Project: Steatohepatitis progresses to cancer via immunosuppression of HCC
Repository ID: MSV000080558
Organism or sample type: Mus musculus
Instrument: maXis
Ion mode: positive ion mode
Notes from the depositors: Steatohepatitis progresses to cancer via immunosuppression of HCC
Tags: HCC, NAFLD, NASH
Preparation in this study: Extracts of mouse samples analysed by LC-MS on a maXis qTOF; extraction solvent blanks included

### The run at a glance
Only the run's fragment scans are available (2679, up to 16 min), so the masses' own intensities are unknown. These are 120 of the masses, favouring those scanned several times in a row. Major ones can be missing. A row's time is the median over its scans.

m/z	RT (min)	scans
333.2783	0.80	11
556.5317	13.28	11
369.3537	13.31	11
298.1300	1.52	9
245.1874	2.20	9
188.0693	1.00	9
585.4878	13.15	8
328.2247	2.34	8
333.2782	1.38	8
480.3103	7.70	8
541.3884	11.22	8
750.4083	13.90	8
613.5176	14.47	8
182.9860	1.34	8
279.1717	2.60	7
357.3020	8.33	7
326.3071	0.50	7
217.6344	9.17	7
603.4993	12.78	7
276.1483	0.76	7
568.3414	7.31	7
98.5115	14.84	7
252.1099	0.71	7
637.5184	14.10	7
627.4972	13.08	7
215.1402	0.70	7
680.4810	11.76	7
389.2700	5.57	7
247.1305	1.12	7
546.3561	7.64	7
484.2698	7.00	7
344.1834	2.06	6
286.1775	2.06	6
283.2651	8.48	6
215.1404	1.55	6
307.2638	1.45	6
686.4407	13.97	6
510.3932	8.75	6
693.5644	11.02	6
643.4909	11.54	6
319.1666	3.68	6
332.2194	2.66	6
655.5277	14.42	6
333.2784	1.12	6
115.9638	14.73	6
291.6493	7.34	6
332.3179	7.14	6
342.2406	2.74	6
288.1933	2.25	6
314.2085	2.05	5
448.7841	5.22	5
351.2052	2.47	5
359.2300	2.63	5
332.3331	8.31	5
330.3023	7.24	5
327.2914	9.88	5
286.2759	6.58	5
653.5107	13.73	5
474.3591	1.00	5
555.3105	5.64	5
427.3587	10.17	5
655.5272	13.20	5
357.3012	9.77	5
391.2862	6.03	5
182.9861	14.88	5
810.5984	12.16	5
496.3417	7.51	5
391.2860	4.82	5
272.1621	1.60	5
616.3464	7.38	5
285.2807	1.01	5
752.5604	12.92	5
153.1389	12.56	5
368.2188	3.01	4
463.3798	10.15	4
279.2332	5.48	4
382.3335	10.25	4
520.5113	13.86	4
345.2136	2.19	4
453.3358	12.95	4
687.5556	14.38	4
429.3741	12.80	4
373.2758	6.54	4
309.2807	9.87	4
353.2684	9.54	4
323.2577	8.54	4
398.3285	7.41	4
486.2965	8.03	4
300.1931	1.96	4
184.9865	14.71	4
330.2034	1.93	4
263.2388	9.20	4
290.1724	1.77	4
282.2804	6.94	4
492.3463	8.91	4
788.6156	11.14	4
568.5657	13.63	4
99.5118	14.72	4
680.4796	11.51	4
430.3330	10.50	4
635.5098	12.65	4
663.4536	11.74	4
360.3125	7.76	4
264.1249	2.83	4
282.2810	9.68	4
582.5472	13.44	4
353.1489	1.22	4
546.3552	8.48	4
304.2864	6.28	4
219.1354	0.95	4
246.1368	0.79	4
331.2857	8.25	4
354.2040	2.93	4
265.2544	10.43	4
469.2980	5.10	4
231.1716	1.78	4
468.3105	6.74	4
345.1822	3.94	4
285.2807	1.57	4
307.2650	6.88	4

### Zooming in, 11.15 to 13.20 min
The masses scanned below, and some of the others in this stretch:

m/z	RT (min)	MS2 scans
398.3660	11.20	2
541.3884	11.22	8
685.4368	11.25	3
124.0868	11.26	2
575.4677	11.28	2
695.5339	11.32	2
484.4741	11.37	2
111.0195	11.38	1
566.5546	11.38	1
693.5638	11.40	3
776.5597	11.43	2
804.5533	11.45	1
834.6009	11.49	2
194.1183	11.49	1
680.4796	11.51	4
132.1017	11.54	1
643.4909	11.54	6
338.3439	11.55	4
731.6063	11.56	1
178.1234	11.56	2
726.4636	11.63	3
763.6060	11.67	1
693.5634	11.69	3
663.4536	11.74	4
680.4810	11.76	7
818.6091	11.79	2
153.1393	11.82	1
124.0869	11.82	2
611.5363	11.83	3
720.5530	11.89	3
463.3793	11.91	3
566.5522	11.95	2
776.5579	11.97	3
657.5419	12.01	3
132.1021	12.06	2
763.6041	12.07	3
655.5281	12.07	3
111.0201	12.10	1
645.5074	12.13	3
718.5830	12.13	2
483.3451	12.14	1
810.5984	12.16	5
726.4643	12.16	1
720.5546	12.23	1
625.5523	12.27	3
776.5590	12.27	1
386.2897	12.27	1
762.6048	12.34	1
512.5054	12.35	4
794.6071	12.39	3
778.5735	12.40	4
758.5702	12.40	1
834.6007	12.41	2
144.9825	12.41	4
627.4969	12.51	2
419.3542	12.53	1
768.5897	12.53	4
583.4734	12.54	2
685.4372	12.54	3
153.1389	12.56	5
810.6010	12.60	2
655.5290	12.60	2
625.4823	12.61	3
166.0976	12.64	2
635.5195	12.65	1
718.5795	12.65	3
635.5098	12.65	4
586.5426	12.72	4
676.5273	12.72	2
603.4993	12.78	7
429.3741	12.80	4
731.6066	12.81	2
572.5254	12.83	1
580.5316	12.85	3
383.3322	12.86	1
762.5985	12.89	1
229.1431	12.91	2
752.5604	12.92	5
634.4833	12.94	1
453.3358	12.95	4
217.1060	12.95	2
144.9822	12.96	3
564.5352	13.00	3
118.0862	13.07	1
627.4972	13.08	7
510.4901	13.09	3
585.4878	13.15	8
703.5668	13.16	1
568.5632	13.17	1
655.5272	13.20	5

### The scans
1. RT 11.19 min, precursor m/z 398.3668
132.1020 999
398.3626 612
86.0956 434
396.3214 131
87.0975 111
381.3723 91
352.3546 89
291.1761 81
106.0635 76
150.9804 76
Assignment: Ion formula probably C24H48NO3+.
Assigned peaks:
  86.0956: C5H12N+
  132.1020: C6H14NO2+
  398.3626: C24H48NO3+ precursor

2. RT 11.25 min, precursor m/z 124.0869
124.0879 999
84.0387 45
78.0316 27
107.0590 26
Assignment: Ion formula C6H10N3+; adduct and structure open. A better scan would help confirm this.

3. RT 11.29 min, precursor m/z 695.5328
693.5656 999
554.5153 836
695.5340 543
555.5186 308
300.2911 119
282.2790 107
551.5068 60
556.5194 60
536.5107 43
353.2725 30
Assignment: Reads as inorganic or metal-containing ion.

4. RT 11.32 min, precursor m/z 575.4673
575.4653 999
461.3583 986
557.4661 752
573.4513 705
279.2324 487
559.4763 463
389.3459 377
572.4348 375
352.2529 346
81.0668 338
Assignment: Ion formula probably C36H63O5+. A better scan would help confirm this.

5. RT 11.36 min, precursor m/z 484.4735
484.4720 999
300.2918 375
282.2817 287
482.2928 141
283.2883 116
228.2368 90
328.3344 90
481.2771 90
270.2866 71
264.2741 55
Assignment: Ion formula probably C30H62NO3+.
Assigned peaks:
  282.2817: C18H36NO+
  300.2918: C18H38NO2+
  484.4720: C30H62NO3+ precursor

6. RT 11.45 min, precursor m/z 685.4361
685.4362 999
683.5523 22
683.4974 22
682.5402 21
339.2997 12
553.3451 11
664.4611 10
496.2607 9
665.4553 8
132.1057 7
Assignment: Ion formula C42H63NaO4P+; adduct and structure open. Another ion of the same compound would help confirm this.

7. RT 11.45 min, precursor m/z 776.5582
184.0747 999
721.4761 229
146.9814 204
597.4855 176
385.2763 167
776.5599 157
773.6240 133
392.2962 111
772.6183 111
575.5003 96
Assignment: Ion formula probably C45H79NO7P+.
Assigned peaks:
  184.0747: C5H15NO4P+
  385.2763: C25H37O3+
  776.5599: C45H79NO7P+ precursor

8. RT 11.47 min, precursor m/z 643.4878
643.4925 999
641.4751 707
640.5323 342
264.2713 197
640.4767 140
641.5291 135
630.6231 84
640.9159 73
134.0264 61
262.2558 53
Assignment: Ion formula probably C38H68NaO6+. A better scan would help confirm this.

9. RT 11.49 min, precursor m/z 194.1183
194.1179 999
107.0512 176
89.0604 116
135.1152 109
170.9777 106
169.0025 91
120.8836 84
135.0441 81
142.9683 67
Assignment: Ion formula probably C11H16NO2+.

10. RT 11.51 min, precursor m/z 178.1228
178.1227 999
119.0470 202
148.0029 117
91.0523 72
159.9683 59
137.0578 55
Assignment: Ion formula C11H16NO+; adduct and structure open.

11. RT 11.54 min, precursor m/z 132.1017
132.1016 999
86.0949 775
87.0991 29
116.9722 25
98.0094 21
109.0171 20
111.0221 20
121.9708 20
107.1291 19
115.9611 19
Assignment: Ion formula C6H14NO2+; adduct and structure open. A better scan would help confirm this.

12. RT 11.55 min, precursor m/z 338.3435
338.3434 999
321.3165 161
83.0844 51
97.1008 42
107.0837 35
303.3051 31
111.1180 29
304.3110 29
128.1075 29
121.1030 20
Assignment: A weak lead: FA 22:1 amide, C22H43NO, [M+H]+.
Assigned peaks:
  97.1008: C7H13+
  111.1180: C8H15+
  128.1075: C7H14NO+
  303.3051: C22H39+ (loss of H2O + NH3)
  321.3165: C22H41O+ (loss of NH3)
  338.3434: C22H44NO+ precursor

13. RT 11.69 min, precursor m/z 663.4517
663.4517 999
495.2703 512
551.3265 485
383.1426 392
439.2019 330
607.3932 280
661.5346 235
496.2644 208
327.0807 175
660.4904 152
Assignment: Tentative: Tris(2,4-di-tert-butylphenyl)phosphate (C42H63O4P, [M+H]+), CC(C)(C)c1ccc(OP(=O)(Oc2ccc(C(C)(C)C)cc2C(C)(C)C)Oc2ccc(C(C)(C)C)cc2C(C)(C)C)c(C(C)(C)C)c1, or a close isomer.
Assigned peaks:
  383.1426: C22H24O4P+
  439.2019: C26H32O4P+
  495.2703: C30H40O4P+
  551.3265: C34H48O4P+
  607.3932: C38H56O4P+ (loss of C4H8)
  663.4517: C42H64O4P+ precursor

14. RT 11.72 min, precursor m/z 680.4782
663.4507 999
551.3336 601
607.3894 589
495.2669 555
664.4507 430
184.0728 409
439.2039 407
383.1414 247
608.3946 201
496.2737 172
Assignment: Elutes with scan 13, and together they fit one molecule, C42H63O4P, as [M+H]+ there and [M+NH4]+ here. So this ion is probably C42H67NO4P+.
Assigned peaks:
  184.0728: C5H15NO4P+
  383.1414: C22H24O4P+
  439.2039: C26H32O4P+
  495.2669: C30H40O4P+
  496.2737: C30H41O4P+•
  551.3336: C34H48O4P+
  607.3894: C38H56O4P+ (loss of C4H11N)
  663.4507: C42H64O4P+ (loss of NH3)
  664.4507: C41H63NO4P+ (loss of CH4)

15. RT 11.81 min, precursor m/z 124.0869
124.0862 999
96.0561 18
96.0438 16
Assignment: Likely formula C6H9N3 ([M+H]+, ion C6H10N3+). A better scan would help confirm this.
Assigned peaks:
  96.0561: C4H6N3+ (loss of C2H4)
  124.0862: C6H10N3+ precursor
Possible structures for C6H9N3 [M+H]+ (probability):
  2-amino-4,6-dimethylpyrimidine, Cc1cc(C)nc(N)n1: 0.16
  other: 0.84

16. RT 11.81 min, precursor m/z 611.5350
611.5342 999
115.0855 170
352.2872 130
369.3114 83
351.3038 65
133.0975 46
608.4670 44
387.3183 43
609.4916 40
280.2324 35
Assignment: Ion formula C36H71N2O5+; adduct and structure open.

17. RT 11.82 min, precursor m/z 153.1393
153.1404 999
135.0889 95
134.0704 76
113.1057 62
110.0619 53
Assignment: Ion formula probably C9H17N2+.

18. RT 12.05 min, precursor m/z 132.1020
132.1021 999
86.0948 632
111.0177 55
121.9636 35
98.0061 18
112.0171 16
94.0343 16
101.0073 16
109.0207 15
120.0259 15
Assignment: Ion formula C6H14NO2+; adduct and structure open. A better scan would help confirm this.

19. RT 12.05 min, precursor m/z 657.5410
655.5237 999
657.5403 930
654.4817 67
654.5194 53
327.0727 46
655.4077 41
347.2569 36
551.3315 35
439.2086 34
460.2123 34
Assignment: Ion formula probably C40H74NaO5+. A better scan would help confirm this.

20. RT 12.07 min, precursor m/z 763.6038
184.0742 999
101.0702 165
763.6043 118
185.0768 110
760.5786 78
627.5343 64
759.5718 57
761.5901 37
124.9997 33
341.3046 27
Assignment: Likely the lipid PC 34:0 (C42H84NO8P, [M+H]+). The selected precursor is its M+1 isotope peak.

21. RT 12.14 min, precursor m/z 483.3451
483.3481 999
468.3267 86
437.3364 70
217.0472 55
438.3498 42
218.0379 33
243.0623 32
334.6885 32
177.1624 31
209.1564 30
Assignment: Ion formula probably C31H47O4+. A better scan would help confirm this.

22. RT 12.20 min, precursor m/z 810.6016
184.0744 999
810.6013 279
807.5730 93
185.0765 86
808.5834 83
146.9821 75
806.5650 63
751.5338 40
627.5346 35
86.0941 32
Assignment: Likely formula C46H84NO8P ([M+H]+, ion C46H85NO8P+). Likely class: Glycerophospholipids.
Assigned peaks:
  184.0744: C5H15NO4P+
  810.6013: C46H85NO8P+ precursor

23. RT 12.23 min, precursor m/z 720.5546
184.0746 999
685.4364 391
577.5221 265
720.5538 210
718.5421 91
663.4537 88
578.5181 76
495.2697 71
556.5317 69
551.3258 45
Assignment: phosphatidylcholine; PC 31:0; C39H78NO8P; [M+H]+.
Assigned peaks:
  184.0746: C5H15NO4P+
  556.5317: C34H70NO4+
  577.5221: C37H69O4+
  578.5181: C36H68NO4+
  720.5538: C39H79NO8P+ precursor

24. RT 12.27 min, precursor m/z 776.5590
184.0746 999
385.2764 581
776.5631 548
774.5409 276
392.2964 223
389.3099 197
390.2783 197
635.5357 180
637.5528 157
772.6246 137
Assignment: Ion formula C45H79NO7P+; adduct and structure open. Likely class: Glycerophospholipids.
Assigned peaks:
  184.0746: C5H15NO4P+
  385.2764: C25H37O3+
  389.3099: C28H39N+•
  392.2964: C27H38NO+
  776.5631: C45H79NO7P+ precursor

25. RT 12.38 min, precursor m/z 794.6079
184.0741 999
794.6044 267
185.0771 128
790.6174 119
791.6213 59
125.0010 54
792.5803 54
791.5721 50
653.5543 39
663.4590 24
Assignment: [M+H]+ of PC O-38:5, C46H84NO7P (rule-based lipid annotation).
Assigned peaks:
  125.0010: C2H6O4P+
  184.0741: C5H15NO4P+
  794.6044: C46H85NO7P+ precursor

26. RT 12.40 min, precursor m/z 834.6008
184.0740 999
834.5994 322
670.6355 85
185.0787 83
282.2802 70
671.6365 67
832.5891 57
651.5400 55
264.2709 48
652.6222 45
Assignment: Fragments are those of a phosphatidylcholine. Mass fits PC 40:6, C48H84NO8P, as [M+H]+. Only the total of carbons and double bonds is known.
Assigned peaks:
  184.0740: C5H15NO4P+
  264.2709: C18H34N+
  282.2802: C18H36NO+
  671.6365: C45H83O3+
  834.5994: C48H85NO8P+ precursor

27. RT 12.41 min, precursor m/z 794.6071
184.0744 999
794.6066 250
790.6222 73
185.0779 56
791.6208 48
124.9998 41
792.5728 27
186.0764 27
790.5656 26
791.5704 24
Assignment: [M+H]+ of PC O-38:5, C46H84NO7P (rule-based lipid annotation).
Assigned peaks:
  124.9998: C2H6O4P+
  184.0744: C5H15NO4P+
  794.6066: C46H85NO7P+ precursor

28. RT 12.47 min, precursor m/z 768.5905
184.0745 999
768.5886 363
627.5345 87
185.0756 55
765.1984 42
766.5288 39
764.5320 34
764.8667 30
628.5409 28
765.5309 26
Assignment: ether phosphatidylcholine; PC O-36:4; C44H82NO7P; [M+H]+.
Assigned peaks:
  184.0745: C5H15NO4P+
  627.5345: C41H71O4+
  768.5886: C44H83NO7P+ precursor

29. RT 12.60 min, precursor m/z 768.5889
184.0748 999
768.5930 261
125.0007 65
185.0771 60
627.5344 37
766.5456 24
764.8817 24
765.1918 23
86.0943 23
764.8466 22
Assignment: Lipid: PC O-36:4 (C44H82NO7P, [M+H]+).
Assigned peaks:
  125.0007: C2H6O4P+
  768.5930: C44H83NO7P+ precursor

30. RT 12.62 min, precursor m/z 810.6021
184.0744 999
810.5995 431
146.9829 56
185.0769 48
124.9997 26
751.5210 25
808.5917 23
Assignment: Likely formula C46H84NO8P ([M+H]+, ion C46H85NO8P+). Likely class: Glycerophospholipids.
Assigned peaks:
  184.0744: C5H15NO4P+
  810.5995: C46H85NO8P+ precursor

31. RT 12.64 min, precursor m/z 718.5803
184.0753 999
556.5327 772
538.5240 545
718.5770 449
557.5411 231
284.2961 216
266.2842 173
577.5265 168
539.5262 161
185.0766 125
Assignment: Lipid: PC O-32:1 (C40H80NO7P, [M+H]+).
Assigned peaks:
  184.0753: C12H10NO+
  266.2842: C18H36N+
  284.2961: C18H38NO+
  556.5327: C34H70NO4+
  718.5770: C40H81NO7P+ precursor

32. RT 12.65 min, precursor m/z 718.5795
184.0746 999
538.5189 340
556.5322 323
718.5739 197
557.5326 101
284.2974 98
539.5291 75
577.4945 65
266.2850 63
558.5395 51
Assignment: Lipid: PC O-32:1 (C40H80NO7P, [M+H]+).
Assigned peaks:
  184.0746: C5H15NO4P+
  266.2850: C18H36N+
  284.2974: C18H38NO+
  538.5189: C34H68NO3+
  556.5322: C34H70NO4+
  577.4945: C33H70O5P+
  718.5739: C40H81NO7P+ precursor

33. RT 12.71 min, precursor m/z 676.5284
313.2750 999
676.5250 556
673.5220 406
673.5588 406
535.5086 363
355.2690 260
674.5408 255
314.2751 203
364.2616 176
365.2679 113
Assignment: Ion formula C37H75NO7P+; adduct and structure open. Likely class: Glycerophospholipids.
Assigned peaks:
  313.2750: C19H37O3+
  365.2679: C22H37O4+
  535.5086: C35H67O3+
  676.5250: C37H75NO7P+ precursor

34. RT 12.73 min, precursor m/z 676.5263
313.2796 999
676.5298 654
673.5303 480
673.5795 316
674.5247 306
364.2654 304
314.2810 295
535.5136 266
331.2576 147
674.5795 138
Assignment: Ion formula probably C37H75NO7P+.

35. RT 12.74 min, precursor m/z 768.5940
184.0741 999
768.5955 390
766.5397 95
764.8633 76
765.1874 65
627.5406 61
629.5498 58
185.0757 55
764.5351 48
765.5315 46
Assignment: Lipid: PC O-36:4 (C44H82NO7P, [M+H]+). Only the total of carbons and double bonds is known.
Assigned peaks:
  184.0741: C5H15NO4P+
  627.5406: C41H71O4+
  629.5498: C41H73O4+
  768.5955: C44H83NO7P+ precursor

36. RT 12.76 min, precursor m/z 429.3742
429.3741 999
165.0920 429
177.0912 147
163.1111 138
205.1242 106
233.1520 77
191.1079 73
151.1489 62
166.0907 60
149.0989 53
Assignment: Ion formula C29H49O2+; adduct and structure open.
Assigned peaks:
  151.1489: C11H19+
  163.1111: C11H15O+
  165.0920: C10H13O2+
  177.0912: C11H13O2+
  191.1079: C12H15O2+
  205.1242: C13H17O2+
  429.3741: C29H49O2+ precursor

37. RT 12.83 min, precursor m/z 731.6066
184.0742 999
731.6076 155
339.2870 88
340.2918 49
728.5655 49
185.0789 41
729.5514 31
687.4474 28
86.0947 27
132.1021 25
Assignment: sphingomyelin; SM 36:1;O2; C41H83N2O6P; [M+H]+.
Assigned peaks:
  184.0742: C5H15NO4P+
  731.6076: C41H84N2O6P+ precursor

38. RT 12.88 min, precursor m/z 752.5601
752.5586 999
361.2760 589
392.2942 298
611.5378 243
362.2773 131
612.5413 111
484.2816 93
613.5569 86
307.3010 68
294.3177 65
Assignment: Ion formula C43H79NO7P+; adduct and structure open.
Assigned peaks:
  294.3177: C20H40N+
  307.3010: C21H39O+
  361.2760: C23H37O3+
  484.2816: C25H43NO6P+
  611.5378: C41H71O3+
  613.5569: C41H73O3+
  752.5586: C43H79NO7P+ precursor

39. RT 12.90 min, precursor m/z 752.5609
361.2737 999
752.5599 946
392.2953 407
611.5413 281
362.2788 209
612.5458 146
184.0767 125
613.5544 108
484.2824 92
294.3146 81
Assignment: Ion formula C43H79NO7P+; adduct and structure open.
Assigned peaks:
  184.0767: C12H10NO+
  294.3146: C20H40N+
  361.2737: C23H37O3+
  484.2824: C25H43NO6P+
  611.5413: C41H71O3+
  612.5458: C37H75NO3P+
  613.5544: C41H73O3+
  752.5599: C43H79NO7P+ precursor

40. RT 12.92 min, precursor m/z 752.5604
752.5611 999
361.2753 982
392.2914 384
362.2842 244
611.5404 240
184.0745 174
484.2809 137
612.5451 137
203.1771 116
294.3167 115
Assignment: Ion formula C43H79NO7P+; adduct and structure open.
Assigned peaks:
  184.0745: C5H15NO4P+
  294.3167: C20H40N+
  361.2753: C23H37O3+
  392.2914: C20H43NO4P+
  484.2809: C25H43NO6P+
  611.5404: C41H71O3+
  612.5451: C37H75NO3P+
  752.5611: C43H79NO7P+ precursor

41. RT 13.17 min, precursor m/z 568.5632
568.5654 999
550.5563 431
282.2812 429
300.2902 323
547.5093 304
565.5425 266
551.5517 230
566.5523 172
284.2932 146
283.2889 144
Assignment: Ion formula probably C36H74NO3+. A better scan would help confirm this.

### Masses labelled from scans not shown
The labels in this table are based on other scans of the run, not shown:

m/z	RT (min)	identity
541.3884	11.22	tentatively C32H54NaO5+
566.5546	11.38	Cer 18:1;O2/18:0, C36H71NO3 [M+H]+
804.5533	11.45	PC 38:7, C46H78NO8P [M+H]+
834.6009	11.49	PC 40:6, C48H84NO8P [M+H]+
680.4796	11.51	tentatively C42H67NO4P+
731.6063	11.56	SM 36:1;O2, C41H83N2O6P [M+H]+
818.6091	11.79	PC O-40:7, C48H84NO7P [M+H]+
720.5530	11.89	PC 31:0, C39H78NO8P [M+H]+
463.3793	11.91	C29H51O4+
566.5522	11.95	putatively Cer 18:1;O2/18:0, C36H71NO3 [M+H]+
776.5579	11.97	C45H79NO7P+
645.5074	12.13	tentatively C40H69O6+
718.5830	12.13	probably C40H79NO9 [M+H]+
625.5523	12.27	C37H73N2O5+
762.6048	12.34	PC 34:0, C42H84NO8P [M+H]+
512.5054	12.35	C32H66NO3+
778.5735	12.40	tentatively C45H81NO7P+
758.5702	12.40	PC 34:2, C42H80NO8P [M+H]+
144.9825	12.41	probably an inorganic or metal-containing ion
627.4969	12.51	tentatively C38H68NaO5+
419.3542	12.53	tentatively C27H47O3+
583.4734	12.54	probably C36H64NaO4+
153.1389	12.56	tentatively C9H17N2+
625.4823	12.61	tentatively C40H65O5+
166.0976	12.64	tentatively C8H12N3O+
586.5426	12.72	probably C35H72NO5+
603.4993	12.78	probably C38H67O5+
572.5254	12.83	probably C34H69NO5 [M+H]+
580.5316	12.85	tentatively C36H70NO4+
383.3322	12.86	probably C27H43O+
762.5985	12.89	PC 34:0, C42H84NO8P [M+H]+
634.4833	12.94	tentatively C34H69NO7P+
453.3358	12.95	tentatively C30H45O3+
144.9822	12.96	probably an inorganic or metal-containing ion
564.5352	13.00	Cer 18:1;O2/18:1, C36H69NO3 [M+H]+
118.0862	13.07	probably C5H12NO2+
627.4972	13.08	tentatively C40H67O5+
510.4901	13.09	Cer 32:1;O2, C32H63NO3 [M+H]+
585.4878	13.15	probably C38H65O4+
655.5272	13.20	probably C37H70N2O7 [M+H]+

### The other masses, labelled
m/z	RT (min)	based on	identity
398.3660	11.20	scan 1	tentatively C24H48NO3+
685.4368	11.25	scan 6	probably C42H63NaO4P+
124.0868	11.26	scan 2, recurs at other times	probably C6H10N3+ (perhaps background, or a peak's tail)
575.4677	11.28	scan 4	tentatively C36H63O5+
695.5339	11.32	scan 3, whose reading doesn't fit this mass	unassigned
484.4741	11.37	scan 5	tentatively C30H62NO3+
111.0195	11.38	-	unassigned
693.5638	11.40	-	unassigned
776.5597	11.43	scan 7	tentatively C45H79NO7P+
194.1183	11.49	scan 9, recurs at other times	tentatively C11H16NO2+ (perhaps background, or a peak's tail)
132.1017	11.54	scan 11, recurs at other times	probably C6H14NO2+ (perhaps background, or a peak's tail)
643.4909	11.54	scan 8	tentatively C38H68NaO6+
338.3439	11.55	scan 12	tentatively FA 22:1 amide, C22H43NO [M+H]+, usually a lab contaminant
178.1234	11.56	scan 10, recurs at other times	probably C11H16NO+ (perhaps background, or a peak's tail)
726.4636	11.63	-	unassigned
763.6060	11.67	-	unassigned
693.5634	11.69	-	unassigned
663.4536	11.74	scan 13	tentatively Tris(2,4-di-tert-butylphenyl)phosphate or an isomer, C42H63O4P [M+H]+, usually a lab contaminant
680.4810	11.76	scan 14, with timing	probably [M+NH4]+ of the molecule that gives 663.4536 (tentatively Tris(2,4-di-tert-butylphenyl)phosphate or an isomer), usually a lab contaminant
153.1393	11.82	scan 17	tentatively C9H17N2+
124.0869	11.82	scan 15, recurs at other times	probably C6H9N3 [M+H]+ (perhaps background, or a peak's tail)
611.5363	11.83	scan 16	probably C36H71N2O5+
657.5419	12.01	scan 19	tentatively C40H74NaO5+
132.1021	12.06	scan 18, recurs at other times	probably C6H14NO2+ (perhaps background, or a peak's tail)
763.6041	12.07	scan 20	perhaps an isotope peak of C42H85NO8P+
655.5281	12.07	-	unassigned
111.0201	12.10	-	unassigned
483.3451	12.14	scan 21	tentatively C31H47O4+
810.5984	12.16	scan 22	probably C46H84NO8P [M+H]+
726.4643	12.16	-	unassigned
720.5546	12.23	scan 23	PC 31:0, C39H78NO8P [M+H]+
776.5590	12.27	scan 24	C45H79NO7P+
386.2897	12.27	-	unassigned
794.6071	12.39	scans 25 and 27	PC O-38:5, C46H84NO7P [M+H]+
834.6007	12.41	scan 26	PC 40:6, C48H84NO8P [M+H]+
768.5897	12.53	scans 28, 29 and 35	PC O-36:4, C44H82NO7P [M+H]+
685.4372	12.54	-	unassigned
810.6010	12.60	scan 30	probably C46H84NO8P [M+H]+
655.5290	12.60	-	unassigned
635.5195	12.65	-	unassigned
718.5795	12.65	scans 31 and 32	PC O-32:1, C40H80NO7P [M+H]+
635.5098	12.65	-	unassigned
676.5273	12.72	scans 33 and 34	C37H75NO7P+
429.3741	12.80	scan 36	C29H49O2+
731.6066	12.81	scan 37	SM 36:1;O2, C41H83N2O6P [M+H]+
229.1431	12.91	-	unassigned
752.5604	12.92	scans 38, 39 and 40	C43H79NO7P+
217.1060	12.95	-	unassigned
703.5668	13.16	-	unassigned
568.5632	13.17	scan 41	tentatively C36H74NO3+

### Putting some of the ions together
- At 11.74 min, 2 masses probably come from one molecule, tentatively Tris(2,4-di-tert-butylphenyl)phosphate or an isomer (C42H63O4P), usually a lab contaminant: 663.4536 [M+H]+ and 680.4810 [M+NH4]+.